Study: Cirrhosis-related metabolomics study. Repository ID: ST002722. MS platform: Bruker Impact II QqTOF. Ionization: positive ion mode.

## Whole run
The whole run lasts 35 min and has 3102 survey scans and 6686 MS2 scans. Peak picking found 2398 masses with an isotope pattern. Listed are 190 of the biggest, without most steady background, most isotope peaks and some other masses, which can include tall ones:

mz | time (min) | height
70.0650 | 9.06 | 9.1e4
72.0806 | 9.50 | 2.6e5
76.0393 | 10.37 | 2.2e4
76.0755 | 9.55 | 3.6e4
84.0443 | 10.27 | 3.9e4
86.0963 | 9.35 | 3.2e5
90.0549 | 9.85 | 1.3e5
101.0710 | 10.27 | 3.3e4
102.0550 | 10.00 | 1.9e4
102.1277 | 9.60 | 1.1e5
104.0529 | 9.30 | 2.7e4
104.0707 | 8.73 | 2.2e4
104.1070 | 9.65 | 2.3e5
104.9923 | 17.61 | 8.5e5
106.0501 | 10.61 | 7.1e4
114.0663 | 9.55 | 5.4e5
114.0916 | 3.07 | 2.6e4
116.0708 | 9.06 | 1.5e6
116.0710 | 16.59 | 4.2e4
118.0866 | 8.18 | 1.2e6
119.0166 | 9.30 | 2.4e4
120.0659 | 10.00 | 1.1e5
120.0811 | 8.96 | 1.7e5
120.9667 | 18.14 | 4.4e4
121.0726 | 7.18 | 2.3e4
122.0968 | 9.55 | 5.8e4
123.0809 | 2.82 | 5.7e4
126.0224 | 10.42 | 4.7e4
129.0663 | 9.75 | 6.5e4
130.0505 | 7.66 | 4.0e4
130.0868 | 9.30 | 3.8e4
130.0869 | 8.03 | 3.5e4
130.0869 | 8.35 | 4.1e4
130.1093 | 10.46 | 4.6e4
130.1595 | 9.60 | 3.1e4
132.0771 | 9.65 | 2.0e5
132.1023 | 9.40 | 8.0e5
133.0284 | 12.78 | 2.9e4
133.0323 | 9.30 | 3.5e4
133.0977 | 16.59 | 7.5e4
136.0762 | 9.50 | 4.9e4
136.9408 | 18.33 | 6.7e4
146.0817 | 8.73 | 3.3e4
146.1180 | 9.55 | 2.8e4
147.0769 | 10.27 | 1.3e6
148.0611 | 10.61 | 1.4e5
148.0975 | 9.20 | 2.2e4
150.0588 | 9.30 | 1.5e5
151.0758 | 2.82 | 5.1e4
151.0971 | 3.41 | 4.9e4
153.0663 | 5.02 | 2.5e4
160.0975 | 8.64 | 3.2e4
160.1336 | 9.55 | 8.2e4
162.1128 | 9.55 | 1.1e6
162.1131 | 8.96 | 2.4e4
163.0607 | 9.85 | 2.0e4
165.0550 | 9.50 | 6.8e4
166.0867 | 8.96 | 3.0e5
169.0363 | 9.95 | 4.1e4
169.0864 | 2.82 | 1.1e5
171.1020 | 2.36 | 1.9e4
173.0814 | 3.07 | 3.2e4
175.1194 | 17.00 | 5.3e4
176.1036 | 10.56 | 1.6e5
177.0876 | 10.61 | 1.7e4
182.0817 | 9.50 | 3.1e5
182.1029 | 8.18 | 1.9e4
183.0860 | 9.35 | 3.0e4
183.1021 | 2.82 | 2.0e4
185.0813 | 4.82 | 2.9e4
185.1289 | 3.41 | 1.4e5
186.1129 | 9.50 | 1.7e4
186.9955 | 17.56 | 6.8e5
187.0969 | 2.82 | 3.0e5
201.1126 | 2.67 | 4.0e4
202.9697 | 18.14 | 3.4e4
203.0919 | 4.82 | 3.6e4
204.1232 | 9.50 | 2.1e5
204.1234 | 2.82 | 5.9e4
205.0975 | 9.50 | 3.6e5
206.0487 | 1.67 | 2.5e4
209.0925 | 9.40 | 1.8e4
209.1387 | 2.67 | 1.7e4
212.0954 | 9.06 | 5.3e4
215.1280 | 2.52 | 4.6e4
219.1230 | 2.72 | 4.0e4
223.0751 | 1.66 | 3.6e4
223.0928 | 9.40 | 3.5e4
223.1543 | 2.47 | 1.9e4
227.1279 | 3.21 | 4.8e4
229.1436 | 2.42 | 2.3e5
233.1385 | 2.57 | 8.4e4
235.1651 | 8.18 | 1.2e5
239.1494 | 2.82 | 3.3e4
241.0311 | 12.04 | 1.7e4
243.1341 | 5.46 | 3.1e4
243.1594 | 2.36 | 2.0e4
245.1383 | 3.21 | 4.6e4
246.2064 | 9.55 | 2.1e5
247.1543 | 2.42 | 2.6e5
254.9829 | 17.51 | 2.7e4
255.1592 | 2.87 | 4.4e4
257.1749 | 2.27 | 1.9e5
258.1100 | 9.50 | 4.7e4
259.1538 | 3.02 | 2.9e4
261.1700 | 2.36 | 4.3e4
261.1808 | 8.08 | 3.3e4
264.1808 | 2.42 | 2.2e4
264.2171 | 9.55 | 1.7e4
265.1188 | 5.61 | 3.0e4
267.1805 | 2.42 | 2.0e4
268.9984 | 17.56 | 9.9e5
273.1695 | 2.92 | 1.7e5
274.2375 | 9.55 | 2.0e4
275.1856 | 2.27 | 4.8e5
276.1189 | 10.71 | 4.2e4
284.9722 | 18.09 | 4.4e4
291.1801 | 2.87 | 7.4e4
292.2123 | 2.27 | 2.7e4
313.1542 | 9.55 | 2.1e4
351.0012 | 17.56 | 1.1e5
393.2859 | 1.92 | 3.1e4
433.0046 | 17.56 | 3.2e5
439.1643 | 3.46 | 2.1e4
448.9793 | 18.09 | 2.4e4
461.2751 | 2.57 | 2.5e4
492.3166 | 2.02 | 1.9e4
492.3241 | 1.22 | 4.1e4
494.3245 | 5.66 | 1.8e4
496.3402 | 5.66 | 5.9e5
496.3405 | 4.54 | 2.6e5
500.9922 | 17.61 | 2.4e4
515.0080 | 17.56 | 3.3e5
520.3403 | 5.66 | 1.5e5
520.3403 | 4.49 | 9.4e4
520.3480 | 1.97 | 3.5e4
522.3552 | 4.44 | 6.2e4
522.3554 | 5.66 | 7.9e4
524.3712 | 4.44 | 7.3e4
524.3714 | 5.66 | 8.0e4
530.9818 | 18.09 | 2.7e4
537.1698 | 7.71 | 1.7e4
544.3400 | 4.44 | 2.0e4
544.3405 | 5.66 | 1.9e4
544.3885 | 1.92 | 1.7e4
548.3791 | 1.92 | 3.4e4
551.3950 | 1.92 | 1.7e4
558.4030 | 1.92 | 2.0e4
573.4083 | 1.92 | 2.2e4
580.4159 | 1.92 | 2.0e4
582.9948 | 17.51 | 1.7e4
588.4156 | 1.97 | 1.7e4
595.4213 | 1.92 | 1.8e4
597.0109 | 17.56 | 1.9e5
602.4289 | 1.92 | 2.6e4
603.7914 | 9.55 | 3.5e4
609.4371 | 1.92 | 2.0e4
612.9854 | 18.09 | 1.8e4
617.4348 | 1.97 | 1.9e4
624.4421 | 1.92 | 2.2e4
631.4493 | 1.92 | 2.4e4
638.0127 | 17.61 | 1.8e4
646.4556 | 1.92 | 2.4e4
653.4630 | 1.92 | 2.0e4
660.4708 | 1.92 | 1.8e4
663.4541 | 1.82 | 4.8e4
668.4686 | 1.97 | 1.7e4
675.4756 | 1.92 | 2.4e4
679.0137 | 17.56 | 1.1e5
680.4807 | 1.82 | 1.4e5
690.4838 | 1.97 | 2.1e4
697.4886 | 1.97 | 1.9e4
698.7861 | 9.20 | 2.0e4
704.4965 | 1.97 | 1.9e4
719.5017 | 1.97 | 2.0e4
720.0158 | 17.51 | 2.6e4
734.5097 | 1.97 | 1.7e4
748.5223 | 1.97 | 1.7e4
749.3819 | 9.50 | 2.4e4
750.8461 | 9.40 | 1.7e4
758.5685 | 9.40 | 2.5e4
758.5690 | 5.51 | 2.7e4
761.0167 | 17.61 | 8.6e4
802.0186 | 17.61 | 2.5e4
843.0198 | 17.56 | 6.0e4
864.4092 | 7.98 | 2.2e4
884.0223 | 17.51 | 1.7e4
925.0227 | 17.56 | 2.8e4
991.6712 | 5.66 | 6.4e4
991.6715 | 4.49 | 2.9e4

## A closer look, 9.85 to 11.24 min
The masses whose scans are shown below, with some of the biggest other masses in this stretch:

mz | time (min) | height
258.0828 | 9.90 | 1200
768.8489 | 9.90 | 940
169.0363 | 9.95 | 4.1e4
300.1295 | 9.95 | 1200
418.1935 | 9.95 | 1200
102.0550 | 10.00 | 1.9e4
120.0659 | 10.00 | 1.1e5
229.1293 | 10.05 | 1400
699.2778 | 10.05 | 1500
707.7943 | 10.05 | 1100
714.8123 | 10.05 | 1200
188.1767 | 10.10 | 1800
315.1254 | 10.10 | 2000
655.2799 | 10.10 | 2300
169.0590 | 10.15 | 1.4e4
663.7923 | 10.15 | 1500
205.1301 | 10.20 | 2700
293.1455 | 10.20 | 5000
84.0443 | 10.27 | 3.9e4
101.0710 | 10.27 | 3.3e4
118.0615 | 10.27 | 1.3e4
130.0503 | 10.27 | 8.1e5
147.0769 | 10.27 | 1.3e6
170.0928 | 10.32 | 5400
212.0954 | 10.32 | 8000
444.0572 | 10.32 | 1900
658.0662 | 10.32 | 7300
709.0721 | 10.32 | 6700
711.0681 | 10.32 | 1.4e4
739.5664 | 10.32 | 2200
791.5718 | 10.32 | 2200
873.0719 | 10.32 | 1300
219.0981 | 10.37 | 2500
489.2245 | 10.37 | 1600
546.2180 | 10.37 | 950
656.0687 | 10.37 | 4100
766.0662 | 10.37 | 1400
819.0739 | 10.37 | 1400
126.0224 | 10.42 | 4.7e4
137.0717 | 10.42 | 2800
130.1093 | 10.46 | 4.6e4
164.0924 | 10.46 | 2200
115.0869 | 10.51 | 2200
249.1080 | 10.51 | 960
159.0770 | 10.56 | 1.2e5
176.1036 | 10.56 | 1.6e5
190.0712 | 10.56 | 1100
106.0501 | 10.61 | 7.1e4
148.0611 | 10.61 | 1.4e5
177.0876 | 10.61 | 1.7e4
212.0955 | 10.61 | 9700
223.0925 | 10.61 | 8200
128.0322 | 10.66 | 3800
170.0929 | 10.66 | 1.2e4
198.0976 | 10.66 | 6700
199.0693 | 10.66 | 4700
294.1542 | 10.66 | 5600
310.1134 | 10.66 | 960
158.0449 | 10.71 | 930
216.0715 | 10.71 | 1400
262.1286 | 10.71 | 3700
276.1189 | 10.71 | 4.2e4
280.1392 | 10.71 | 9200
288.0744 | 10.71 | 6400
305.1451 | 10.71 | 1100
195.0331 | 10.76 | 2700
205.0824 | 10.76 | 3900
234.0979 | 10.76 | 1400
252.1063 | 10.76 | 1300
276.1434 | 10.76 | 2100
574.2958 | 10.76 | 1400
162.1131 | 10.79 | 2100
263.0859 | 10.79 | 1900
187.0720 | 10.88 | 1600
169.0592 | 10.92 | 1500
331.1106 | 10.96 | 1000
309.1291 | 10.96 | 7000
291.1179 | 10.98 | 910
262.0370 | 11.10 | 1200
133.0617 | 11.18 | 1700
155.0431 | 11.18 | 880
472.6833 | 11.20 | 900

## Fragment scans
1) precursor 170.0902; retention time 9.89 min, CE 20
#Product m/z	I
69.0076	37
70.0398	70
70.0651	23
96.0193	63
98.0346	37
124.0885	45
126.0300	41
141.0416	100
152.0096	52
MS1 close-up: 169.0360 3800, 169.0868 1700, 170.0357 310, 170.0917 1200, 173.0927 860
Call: Small ions: 70.0651 C4H8N+, 69.0076 C2HN2O+. No formula scored well. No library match.

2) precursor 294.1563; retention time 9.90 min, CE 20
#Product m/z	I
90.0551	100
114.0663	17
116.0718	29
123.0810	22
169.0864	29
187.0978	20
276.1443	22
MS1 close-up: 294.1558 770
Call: Neutral losses: H2O to 276.1443. Fragments: 276.1443 C12H22NO6+, 169.0864 C9H13O3+, 116.0718 C5H10NO2+, 90.0551 C3H8NO2+. Ion formula probably C12H24NO7+. Confidence 0.59.

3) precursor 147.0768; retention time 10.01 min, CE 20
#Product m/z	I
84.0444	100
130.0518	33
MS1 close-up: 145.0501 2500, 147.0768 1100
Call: Assigned product ions: 130.0518 C5H8NO3+, 84.0444 C4H6NO+. Likely formula C5H10N2O3 ([M+H]+, ion C5H11N2O3+). Confidence 0.86.
Ranked candidates for C5H10N2O3 [M+H]+: Glutamine, NC(=O)CCC(N)C(=O)O (0.44); something else (0.56)

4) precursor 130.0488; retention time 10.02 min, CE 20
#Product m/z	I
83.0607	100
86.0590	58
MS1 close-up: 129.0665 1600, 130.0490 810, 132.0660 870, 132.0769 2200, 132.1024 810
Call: Comes out with scan 3, and together they fit one molecule, C5H10N2O3, as [M+H]+ there and [M+H-NH3]+ here. That would make the ion C5H8NO3+.

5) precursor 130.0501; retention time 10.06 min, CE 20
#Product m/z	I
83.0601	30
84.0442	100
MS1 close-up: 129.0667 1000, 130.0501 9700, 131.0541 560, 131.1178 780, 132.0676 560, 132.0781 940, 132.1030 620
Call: Appears at about the same time as scan 3, and the two masses fit one molecule, C5H10N2O3, as [M+H]+ there and [M+H-NH3]+ here. So this ion is probably C5H8NO3+.
Ranked candidates: Pyroglutamic acid, O=C1CCC(C(=O)O)N1 as [M+H]+ (0.18); 3,4-dihydro-2H-1,4-oxazine-3-carboxylic acid, O=C(O)C1COC=CN1 as [M+H]+ (0.06); 4-hydroxy-2,3-dihydro-1H-pyrrole-2-carboxylic acid, O=C(O)C1CC(O)=CN1 as [M+H]+ (0.05); glutamic acid, NC(CCC(=O)O)C(=O)O as [M+H-H2O]+ (0.05); something else (0.66)

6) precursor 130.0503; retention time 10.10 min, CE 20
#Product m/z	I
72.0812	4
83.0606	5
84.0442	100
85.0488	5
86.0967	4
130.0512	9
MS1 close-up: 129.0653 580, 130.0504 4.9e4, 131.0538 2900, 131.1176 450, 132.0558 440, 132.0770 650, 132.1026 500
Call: Elutes with scan 3, and the two masses fit one molecule, C5H10N2O3, as [M+H]+ there and [M+H-NH3]+ here. That would make the ion C5H8NO3+.
Ranked candidates: Pyroglutamic acid, O=C1CCC(C(=O)O)N1 as [M+H]+ (0.18); 3,4-dihydro-2H-1,4-oxazine-3-carboxylic acid, O=C(O)C1COC=CN1 as [M+H]+ (0.06); 4-hydroxy-2,3-dihydro-1H-pyrrole-2-carboxylic acid, O=C(O)C1CC(O)=CN1 as [M+H]+ (0.05); glutamic acid, NC(CCC(=O)O)C(=O)O as [M+H-H2O]+ (0.05); something else (0.66)

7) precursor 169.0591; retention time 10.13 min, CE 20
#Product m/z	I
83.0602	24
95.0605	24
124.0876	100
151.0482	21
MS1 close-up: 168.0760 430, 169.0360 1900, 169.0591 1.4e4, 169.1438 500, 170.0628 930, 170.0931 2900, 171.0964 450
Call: Neutral losses: H2O to 151.0482. Composition C5H10N2NaO3+; not identified further. Another ion of the same compound would help confirm this. Some main peaks are unassigned, so the spectrum may be mixed.

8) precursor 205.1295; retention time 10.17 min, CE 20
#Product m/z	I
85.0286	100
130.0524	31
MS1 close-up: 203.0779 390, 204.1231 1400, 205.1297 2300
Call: Ion formula probably C7H17N4O3+. This scan alone may not settle the call. Confidence 0.70.

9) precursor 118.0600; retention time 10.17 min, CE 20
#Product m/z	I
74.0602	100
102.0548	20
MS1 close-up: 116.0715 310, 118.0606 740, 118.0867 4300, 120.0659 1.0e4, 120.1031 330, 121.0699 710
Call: Ion formula probably C3H8N3O2+. The spectrum may be mixed.

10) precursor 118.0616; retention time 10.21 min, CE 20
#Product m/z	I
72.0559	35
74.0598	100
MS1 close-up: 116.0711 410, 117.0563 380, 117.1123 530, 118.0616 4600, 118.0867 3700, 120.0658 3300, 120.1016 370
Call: Neutral losses: CH2O2 to 72.0559. Likely formula C3H7N3O2 ([M+H]+, ion C3H8N3O2+).

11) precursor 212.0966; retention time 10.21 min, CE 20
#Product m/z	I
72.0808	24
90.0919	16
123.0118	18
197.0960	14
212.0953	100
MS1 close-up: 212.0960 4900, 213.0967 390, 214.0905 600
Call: Ion formula probably C7H18NO4S+. Confidence 0.61. Class: Organic sulfonic acids and derivatives.
Ranked candidates for C7H17NO4S [M+H]+: C[N+](C)(CCO)CCCS(=O)(=O)[O-] (0.45); something else (0.55)

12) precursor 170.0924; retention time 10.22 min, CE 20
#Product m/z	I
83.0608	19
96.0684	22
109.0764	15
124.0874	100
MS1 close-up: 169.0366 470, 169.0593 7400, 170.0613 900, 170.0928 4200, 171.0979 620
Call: Neutral losses: CH2O2 to 124.0874. [M+H]+ of C7H11N3O2, probably 1-Methyl-L-histidine, Cn1cnc(CC(N)C(=O)O)c1. Confidence 0.73.
Ranked candidates for C7H11N3O2 [M+H]+: 1-Methyl-L-histidine, Cn1cnc(CC(N)C(=O)O)c1 (0.73); 3-methylhistidine, Cn1cncc1CC(N)C(=O)O (0.04); 2-amino-3-(2-methyl-1H-imidazol-5-yl)propanoic acid, Cc1ncc(CC(N)C(=O)O)[nH]1 (0.03); something else (0.20)

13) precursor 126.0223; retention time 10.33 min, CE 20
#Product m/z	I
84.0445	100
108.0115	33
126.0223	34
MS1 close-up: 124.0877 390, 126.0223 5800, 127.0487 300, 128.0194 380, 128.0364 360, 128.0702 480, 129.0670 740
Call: Neutral losses: H2O to 108.0115. Ion formula probably C2H8NO3S+. Some main peaks are unassigned, so the spectrum may be mixed.

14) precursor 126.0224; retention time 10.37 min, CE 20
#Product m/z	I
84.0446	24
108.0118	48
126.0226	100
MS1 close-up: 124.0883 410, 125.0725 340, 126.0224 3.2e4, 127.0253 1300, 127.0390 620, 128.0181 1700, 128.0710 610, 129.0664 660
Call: Neutral losses: H2O to 108.0118. Ion formula probably C2H8NO3S+. Confidence 0.73.
Ranked candidates for C2H7NO3S [M+H]+: Taurine, NCCS(=O)(=O)O (0.21); something else (0.79)

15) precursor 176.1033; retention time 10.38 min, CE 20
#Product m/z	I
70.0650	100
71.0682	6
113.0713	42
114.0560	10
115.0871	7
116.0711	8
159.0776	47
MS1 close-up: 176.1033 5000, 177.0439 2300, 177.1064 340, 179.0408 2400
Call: The precursor loses H3N (ammonia) to 159.0776. [M+H]+, C6H13N3O3, C(CCC(N)C(=O)O)NC(N)=O, Citrulline [level 2]

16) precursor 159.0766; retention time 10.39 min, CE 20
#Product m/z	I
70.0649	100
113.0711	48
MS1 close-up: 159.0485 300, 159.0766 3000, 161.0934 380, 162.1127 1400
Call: Comes out with scan 15, and together they fit one molecule, C6H13N3O3, as [M+H]+ there and [M+H-NH3]+ here. That would make the ion C6H11N2O3+.
Ranked candidates for C6H10N2O3 [M+H]+: 6-methyl-2-oxo-1,3-diazinane-4-carboxylic acid, CC1CC(C(=O)O)NC(=O)N1 (0.06); 2-oxo-1,3-diazepane-4-carboxylic acid, O=C1NCCCC(C(=O)O)N1 (0.04); something else (0.90)

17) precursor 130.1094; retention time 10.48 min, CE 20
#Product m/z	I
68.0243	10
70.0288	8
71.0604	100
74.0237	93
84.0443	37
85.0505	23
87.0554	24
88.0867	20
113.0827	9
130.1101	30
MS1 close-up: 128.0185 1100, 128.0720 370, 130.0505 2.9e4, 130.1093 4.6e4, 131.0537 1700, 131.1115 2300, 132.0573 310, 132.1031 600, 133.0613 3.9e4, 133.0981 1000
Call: Neutral losses: C2H7N to 85.0505. Likely formula C4H11N5 ([M+H]+, ion C4H12N5+). Confidence 0.85.

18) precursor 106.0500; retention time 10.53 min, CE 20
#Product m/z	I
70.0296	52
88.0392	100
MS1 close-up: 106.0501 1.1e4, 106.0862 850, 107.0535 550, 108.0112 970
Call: Neutral losses: H2O to 88.0392, 2 H2O to 70.0296. [M+H]+ of C3H7NO3, probably SERINE, NC(CO)C(=O)O. Confidence 0.75.
Ranked candidates for C3H7NO3 [M+H]+: SERINE, NC(CO)C(=O)O (0.75); something else (0.25)

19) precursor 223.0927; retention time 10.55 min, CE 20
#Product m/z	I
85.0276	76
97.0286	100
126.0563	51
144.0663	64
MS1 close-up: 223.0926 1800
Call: Ion formula probably C7H15N2O6+. Confidence 0.55.
Ranked candidates for C7H14N2O6 [M+H]+: NC(=O)NC1OC(CO)C(O)C(O)C1O (0.23); something else (0.77)

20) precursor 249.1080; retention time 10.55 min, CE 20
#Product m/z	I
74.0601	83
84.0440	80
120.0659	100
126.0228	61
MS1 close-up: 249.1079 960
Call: Likely formula C9H16N2O6 ([M+H]+, ion C9H17N2O6+). Confidence 0.91.
Ranked candidates for C9H16N2O6 [M+H]+: gamma-glutamylthreonine, CC(O)C(NC(=O)CCC(N)C(=O)O)C(=O)O (0.33); NC(CCC(=O)NC(CCO)C(=O)O)C(=O)O (in silico) (0.08); Glu-Thr, CC(O)C(NC(=O)C(N)CCC(=O)O)C(=O)O (0.06); something else (0.53)

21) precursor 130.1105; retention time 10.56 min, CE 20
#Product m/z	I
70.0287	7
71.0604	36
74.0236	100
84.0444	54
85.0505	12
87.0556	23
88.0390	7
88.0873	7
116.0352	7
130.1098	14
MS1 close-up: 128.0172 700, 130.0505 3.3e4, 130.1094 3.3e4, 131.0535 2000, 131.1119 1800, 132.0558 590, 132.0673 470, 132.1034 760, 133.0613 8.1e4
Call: Likely formula C4H11N5 ([M+H]+, ion C4H12N5+). Confidence 0.85.

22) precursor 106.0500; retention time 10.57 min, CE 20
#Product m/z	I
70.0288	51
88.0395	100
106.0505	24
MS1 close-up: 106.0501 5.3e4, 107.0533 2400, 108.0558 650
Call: Neutral losses: H2O to 88.0395, 2 H2O to 70.0288. [M+H]+ of C3H7NO3, probably SERINE, NC(CO)C(=O)O. Confidence 0.75.
Ranked candidates for C3H7NO3 [M+H]+: SERINE, NC(CO)C(=O)O (0.75); something else (0.25)

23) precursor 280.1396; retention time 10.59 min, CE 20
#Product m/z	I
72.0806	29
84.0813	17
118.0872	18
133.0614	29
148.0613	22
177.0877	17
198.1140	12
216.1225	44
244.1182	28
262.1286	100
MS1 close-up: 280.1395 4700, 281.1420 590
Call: Fragment formulas: 262.1286 C11H20NO6+, 244.1182 C11H18NO5+, 216.1225 C10H18NO4+, 148.0613 C5H10NO4+, 118.0872 C5H12NO2+, 72.0806 C4H10N+. Likely formula C11H21NO7 ([M+H]+, ion C11H22NO7+). Confidence 0.98. Class: Carboxylic acids and derivatives.
Ranked candidates for C11H21NO7 [M+H]+: N-(1-Deoxy-1-fructosyl)valine, CC(C)C(NCC1(O)OC(CO)C(O)C1O)C(=O)O (0.15); N-(1-deoxy-fructopyranos-1-yl)-valine betaine, CC(C)C(NCC1(O)OCC(O)C(O)C1O)C(=O)O (0.14); something else (0.71)

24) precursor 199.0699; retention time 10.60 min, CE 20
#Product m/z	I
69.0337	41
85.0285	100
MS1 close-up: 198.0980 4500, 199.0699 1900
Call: Tentatively 2-amino-5-(carboxyamino)pentanoic acid, NC(CCCNC(=O)O)C(=O)O (C6H12N2O4, [M+Na]+). Another ion of the same compound would help confirm this. Confidence 0.57.

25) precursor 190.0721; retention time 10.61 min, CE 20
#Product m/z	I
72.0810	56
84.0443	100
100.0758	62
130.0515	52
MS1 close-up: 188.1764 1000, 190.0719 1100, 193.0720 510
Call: Likely formula C7H11NO5 ([M+H]+, ion C7H12NO5+). Confidence 0.92. Class: Carboxylic acids and derivatives.
Ranked candidates for C7H11NO5 [M+H]+: N-acetyl-dl-glutamic acid, CC(=O)NC(CCC(=O)O)C(=O)O (0.44); something else (0.56)

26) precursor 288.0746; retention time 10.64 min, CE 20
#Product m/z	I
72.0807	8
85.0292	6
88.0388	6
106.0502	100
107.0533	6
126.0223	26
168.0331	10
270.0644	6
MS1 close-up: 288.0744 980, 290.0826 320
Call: Neutral losses: C6H10O5 to 126.0223. Ranked ion formulas (unconfirmed): C8H18NO8S+, score 0.67. The first would be C8H17NO8S as [M+H]+. Assuming C8H18NO8S+: fragment formulas: 270.0644 C8H16NO7S+, 168.0331 C4H10NO4S+, 126.0223 C2H8NO3S+, 106.0502 C3H8NO3+, 88.0388 C3H6NO2+, 72.0807 C4H10N+. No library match.

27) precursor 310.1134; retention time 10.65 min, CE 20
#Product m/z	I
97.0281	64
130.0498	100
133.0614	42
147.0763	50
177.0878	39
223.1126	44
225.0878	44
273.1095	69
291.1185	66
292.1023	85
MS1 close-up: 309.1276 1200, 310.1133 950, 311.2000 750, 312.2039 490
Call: Neutral losses: H2O to 292.1023, C6H12O6 to 130.0498. Ion formula probably C11H20NO9+. Confidence 0.71.
Ranked candidates for C11H19NO9 [M+H]+: Aceneuramic acid, CC(=O)NC(C(O)CC(=O)C(=O)O)C(O)C(O)C(O)CO (0.09); NC(CCC(=O)O)C(=O)OCC(O)C(O)C(O)C(O)C=O (0.04); something else (0.87)

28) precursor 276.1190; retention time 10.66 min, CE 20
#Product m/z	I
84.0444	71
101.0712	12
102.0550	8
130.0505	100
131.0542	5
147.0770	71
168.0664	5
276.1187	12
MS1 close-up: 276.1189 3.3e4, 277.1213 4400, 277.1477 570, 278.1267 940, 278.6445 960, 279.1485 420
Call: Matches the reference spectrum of gamma-Glutamylglutamine. Formula C10H17N3O6, ion [M+H]+, structure NC(=O)CCC(NC(=O)CCC(N)C(=O)O)C(=O)O. Alternative with the same formula: Glu-Gln (NC(=O)CCC(NC(=O)C(N)CCC(=O)O)C(=O)O).

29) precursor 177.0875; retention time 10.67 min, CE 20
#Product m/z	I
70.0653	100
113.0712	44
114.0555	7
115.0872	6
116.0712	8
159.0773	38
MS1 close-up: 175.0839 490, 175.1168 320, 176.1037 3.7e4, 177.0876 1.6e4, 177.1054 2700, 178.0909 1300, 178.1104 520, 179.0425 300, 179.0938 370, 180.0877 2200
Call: Appears at about the same time as scan 24, and the two masses fit one molecule, C6H12N2O4, as [M+Na]+ there and [M+H]+ here. Neutral losses: H2O to 159.0773, CH2O2 + H2O to 113.0712. Tentatively 2-amino-5-(carboxyamino)pentanoic acid, NC(CCCNC(=O)O)C(=O)O (C6H12N2O4, [M+H]+). Confidence 0.63.
Ranked candidates for C6H12N2O4 [M+H]+: 2-amino-5-(carboxyamino)pentanoic acid, NC(CCCNC(=O)O)C(=O)O (0.63); [3-(carboxyamino)-2-methylpropyl]carbamic acid, CC(CNC(=O)O)CNC(=O)O (0.03); something else (0.34)

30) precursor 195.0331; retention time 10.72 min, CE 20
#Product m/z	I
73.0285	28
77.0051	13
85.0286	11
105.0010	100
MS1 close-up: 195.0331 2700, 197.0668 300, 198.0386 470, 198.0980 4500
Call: Assigned ions: 105.0010 C3H5O2S+, 77.0051 C2H5OS+, 73.0285 C3H5O2+. Likely formula C6H10O5S ([M+H]+, ion C6H11O5S+). Confidence 0.97.
Ranked candidates for C6H10O5S [M+H]+: 3-(2-carboxyethylsulfinyl)propanoic acid, O=C(O)CCS(=O)CCC(=O)O (0.41); something else (0.59)

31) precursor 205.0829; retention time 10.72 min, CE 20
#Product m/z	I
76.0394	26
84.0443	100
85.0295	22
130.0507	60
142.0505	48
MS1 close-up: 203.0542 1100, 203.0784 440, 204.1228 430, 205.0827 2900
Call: Likely formula C7H12N2O5 ([M+H]+, ion C7H13N2O5+). Confidence 1.00.

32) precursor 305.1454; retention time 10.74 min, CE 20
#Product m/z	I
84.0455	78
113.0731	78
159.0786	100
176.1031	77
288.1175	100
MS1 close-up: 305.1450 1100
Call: Fragments: 288.1175 C11H18N3O6+, 176.1031 C6H14N3O3+, 84.0455 C4H6NO+. Likely formula C11H20N4O6 ([M+H]+, ion C11H21N4O6+). Confidence 0.95.
Ranked candidates for C11H20N4O6 [M+H]+: gamma-glutamylcitrulline, NC(=O)NCCCC(NC(=O)CCC(N)C(=O)O)C(=O)O (0.48); something else (0.52)

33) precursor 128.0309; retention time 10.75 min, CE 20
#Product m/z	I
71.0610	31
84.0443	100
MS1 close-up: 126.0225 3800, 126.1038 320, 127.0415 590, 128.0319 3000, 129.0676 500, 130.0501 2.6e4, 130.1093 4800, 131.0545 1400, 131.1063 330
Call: This mass peaks at the same time as that of scan 18, and together they fit one molecule, C3H7NO3, as [M+H]+ there and [M+Na]+ here. The ion is then C3H7NNaO3+.

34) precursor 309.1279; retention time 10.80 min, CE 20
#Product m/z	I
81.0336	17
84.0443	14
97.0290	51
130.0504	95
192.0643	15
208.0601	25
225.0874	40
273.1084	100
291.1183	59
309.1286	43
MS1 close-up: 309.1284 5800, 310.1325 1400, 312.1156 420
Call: Assigned ions: 291.1183 C11H19N2O7+, 273.1084 C11H17N2O6+, 130.0504 C5H8NO3+. Likely formula C11H20N2O8 ([M+H]+, ion C11H21N2O8+). Confidence 0.96. Class: Carboxylic acids and derivatives.
Ranked candidates for C11H20N2O8 [M+H]+: NC(=O)CCC(NCC(=O)C(O)C(O)C(O)CO)C(=O)O (0.45); NC(=O)CCC(NC(C=O)C(O)C(O)C(O)CO)C(=O)O (in silico) (0.03); something else (0.52)

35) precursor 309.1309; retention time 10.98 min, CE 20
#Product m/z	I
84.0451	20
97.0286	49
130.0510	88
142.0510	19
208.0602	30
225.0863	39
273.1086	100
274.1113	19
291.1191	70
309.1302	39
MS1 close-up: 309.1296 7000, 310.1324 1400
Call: Neutral losses: H2O to 291.1191, 2 H2O to 273.1086. Likely formula C11H20N2O8 ([M+H]+, ion C11H21N2O8+). Confidence 0.76.

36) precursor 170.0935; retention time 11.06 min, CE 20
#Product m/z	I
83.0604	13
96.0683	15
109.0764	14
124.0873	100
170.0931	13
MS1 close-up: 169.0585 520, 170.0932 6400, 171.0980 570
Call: Likely formula C7H11N3O2 ([M+H]+, ion C7H12N3O2+). Confidence 1.00. Class: Carboxylic acids and derivatives.
Ranked candidates for C7H11N3O2 [M+H]+: 1-Methyl-L-histidine, Cn1cnc(CC(N)C(=O)O)c1 (0.40); 3-methylhistidine, Cn1cncc1CC(N)C(=O)O (0.29); something else (0.31)

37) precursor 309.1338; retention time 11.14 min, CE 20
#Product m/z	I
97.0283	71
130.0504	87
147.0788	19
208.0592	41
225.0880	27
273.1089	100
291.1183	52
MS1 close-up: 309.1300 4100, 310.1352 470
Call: Neutral losses: C6H10O5 to 147.0788. Assigned product ions: 291.1183 C11H19N2O7+, 273.1089 C11H17N2O6+, 130.0504 C5H8NO3+, 97.0283 C5H5O2+. Likely formula C11H20N2O8 ([M+H]+, ion C11H21N2O8+). Confidence 0.75.

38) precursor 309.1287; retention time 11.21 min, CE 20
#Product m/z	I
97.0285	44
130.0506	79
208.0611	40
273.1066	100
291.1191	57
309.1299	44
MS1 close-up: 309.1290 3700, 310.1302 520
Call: Neutral losses: H2O to 291.1191, 2 H2O to 273.1066. Ion formula probably C11H21N2O8+. This scan alone may not settle the call. Confidence 0.77.

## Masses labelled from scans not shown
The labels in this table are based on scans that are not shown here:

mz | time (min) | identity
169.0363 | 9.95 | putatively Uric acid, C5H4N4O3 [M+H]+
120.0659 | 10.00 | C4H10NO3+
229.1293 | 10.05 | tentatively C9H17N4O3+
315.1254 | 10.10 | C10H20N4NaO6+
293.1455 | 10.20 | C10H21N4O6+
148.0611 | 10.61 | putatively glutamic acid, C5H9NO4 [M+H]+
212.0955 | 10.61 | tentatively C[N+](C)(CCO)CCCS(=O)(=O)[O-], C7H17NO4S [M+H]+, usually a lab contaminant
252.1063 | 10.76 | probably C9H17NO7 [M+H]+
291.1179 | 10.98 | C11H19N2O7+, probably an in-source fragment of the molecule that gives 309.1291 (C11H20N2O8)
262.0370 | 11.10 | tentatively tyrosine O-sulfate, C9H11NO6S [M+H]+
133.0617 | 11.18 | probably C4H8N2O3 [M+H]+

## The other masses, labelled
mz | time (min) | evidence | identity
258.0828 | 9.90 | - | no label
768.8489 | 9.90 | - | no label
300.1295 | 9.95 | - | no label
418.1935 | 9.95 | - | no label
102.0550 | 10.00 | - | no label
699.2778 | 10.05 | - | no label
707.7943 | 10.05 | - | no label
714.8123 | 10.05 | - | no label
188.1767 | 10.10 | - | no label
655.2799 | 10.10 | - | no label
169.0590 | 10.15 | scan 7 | probably C5H10N2NaO3+ (the spectrum may be mixed)
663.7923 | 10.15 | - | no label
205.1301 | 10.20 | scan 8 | tentatively C7H17N4O3+
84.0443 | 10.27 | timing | probably an in-source fragment of the molecule that gives 147.0769 (C5H10N2O3)
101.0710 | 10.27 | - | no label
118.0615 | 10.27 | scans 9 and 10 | probably C3H7N3O2 [M+H]+
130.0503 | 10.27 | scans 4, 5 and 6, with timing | probably [M+H-NH3]+ of the molecule that gives 147.0769 (C5H10N2O3)
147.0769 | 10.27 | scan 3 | probably C5H10N2O3 [M+H]+
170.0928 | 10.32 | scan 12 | likely 1-Methyl-L-histidine, C7H11N3O2 [M+H]+
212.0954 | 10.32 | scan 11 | tentatively C7H18NO4S+
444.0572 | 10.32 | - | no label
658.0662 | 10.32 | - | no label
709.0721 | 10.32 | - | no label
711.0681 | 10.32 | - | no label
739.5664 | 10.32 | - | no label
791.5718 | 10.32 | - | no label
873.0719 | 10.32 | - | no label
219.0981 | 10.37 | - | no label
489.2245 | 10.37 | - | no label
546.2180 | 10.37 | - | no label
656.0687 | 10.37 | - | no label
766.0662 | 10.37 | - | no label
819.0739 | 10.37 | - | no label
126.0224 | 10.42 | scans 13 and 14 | tentatively C2H8NO3S+ (the spectrum may be mixed)
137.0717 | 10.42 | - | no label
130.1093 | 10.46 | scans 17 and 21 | probably C4H11N5 [M+H]+
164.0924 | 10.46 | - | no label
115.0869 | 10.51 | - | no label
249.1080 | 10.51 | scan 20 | probably C9H16N2O6 [M+H]+
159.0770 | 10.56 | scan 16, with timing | probably [M+H-NH3]+ of the molecule that gives 176.1036 (putatively Citrulline)
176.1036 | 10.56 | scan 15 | putatively Citrulline, C6H13N3O3 [M+H]+
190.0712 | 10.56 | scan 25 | probably C7H11NO5 [M+H]+
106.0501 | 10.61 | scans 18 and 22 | likely SERINE, C3H7NO3 [M+H]+
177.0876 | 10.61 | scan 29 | tentatively 2-amino-5-(carboxyamino)pentanoic acid, C6H12N2O4 [M+H]+
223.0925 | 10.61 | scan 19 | tentatively C7H15N2O6+
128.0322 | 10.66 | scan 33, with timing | probably [M+Na]+ of the molecule that gives 106.0501 (likely SERINE)
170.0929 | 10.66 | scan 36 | probably C7H11N3O2 [M+H]+
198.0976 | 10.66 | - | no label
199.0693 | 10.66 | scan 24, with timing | probably [M+Na]+ of the molecule that gives 177.0876 (tentatively 2-amino-5-(carboxyamino)pentanoic acid)
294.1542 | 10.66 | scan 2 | tentatively C12H24NO7+
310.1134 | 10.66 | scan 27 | tentatively C11H20NO9+
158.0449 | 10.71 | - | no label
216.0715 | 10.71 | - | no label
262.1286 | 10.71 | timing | probably [M+H-H2O]+ of the molecule that gives 280.1392 (C11H21NO7)
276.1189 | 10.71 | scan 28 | putatively gamma-Glutamylglutamine or an isomer, C10H17N3O6 [M+H]+
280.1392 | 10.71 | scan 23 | probably C11H21NO7 [M+H]+
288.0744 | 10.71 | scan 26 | no label
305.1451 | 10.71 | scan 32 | probably C11H20N4O6 [M+H]+
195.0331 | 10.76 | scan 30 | probably C6H10O5S [M+H]+
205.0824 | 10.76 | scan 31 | probably C7H12N2O5 [M+H]+
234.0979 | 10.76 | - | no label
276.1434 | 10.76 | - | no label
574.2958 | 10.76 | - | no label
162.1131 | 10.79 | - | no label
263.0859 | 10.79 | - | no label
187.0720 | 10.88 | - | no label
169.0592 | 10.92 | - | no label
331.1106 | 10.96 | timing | probably [M+Na]+ of the molecule that gives 309.1291 (C11H20N2O8)
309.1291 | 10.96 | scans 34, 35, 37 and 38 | probably C11H20N2O8 [M+H]+
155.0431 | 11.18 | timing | probably [M+Na]+ of the molecule that gives 133.0617 (C4H8N2O3)
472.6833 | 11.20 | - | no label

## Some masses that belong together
- At 10.27 min, 3 masses probably come from one molecule, C5H10N2O3: 147.0769 [M+H]+, 130.0503 [M+H-NH3]+ and 84.0443 fragment.
- At 10.56 min, 2 masses probably come from one molecule, putatively Citrulline (C6H13N3O3): 176.1036 [M+H]+ and 159.0770 [M+H-NH3]+.
- At 10.61 min, 2 masses probably come from one molecule, likely SERINE (C3H7NO3): 106.0501 [M+H]+ and 128.0322 [M+Na]+.
- At 10.61 min, 2 masses probably come from one molecule, tentatively 2-amino-5-(carboxyamino)pentanoic acid (C6H12N2O4): 177.0876 [M+H]+ and 199.0693 [M+Na]+.
- At 10.71 min, 2 masses probably come from one molecule, C11H21NO7: 280.1392 [M+H]+ and 262.1286 [M+H-H2O]+.
- At 10.96 min, 3 masses probably come from one molecule, C11H20N2O8: 309.1291 [M+H]+, 331.1106 [M+Na]+ and 291.1179 fragment.
- At 11.18 min, 2 masses probably come from one molecule, C4H8N2O3: 133.0617 [M+H]+ and 155.0431 [M+Na]+.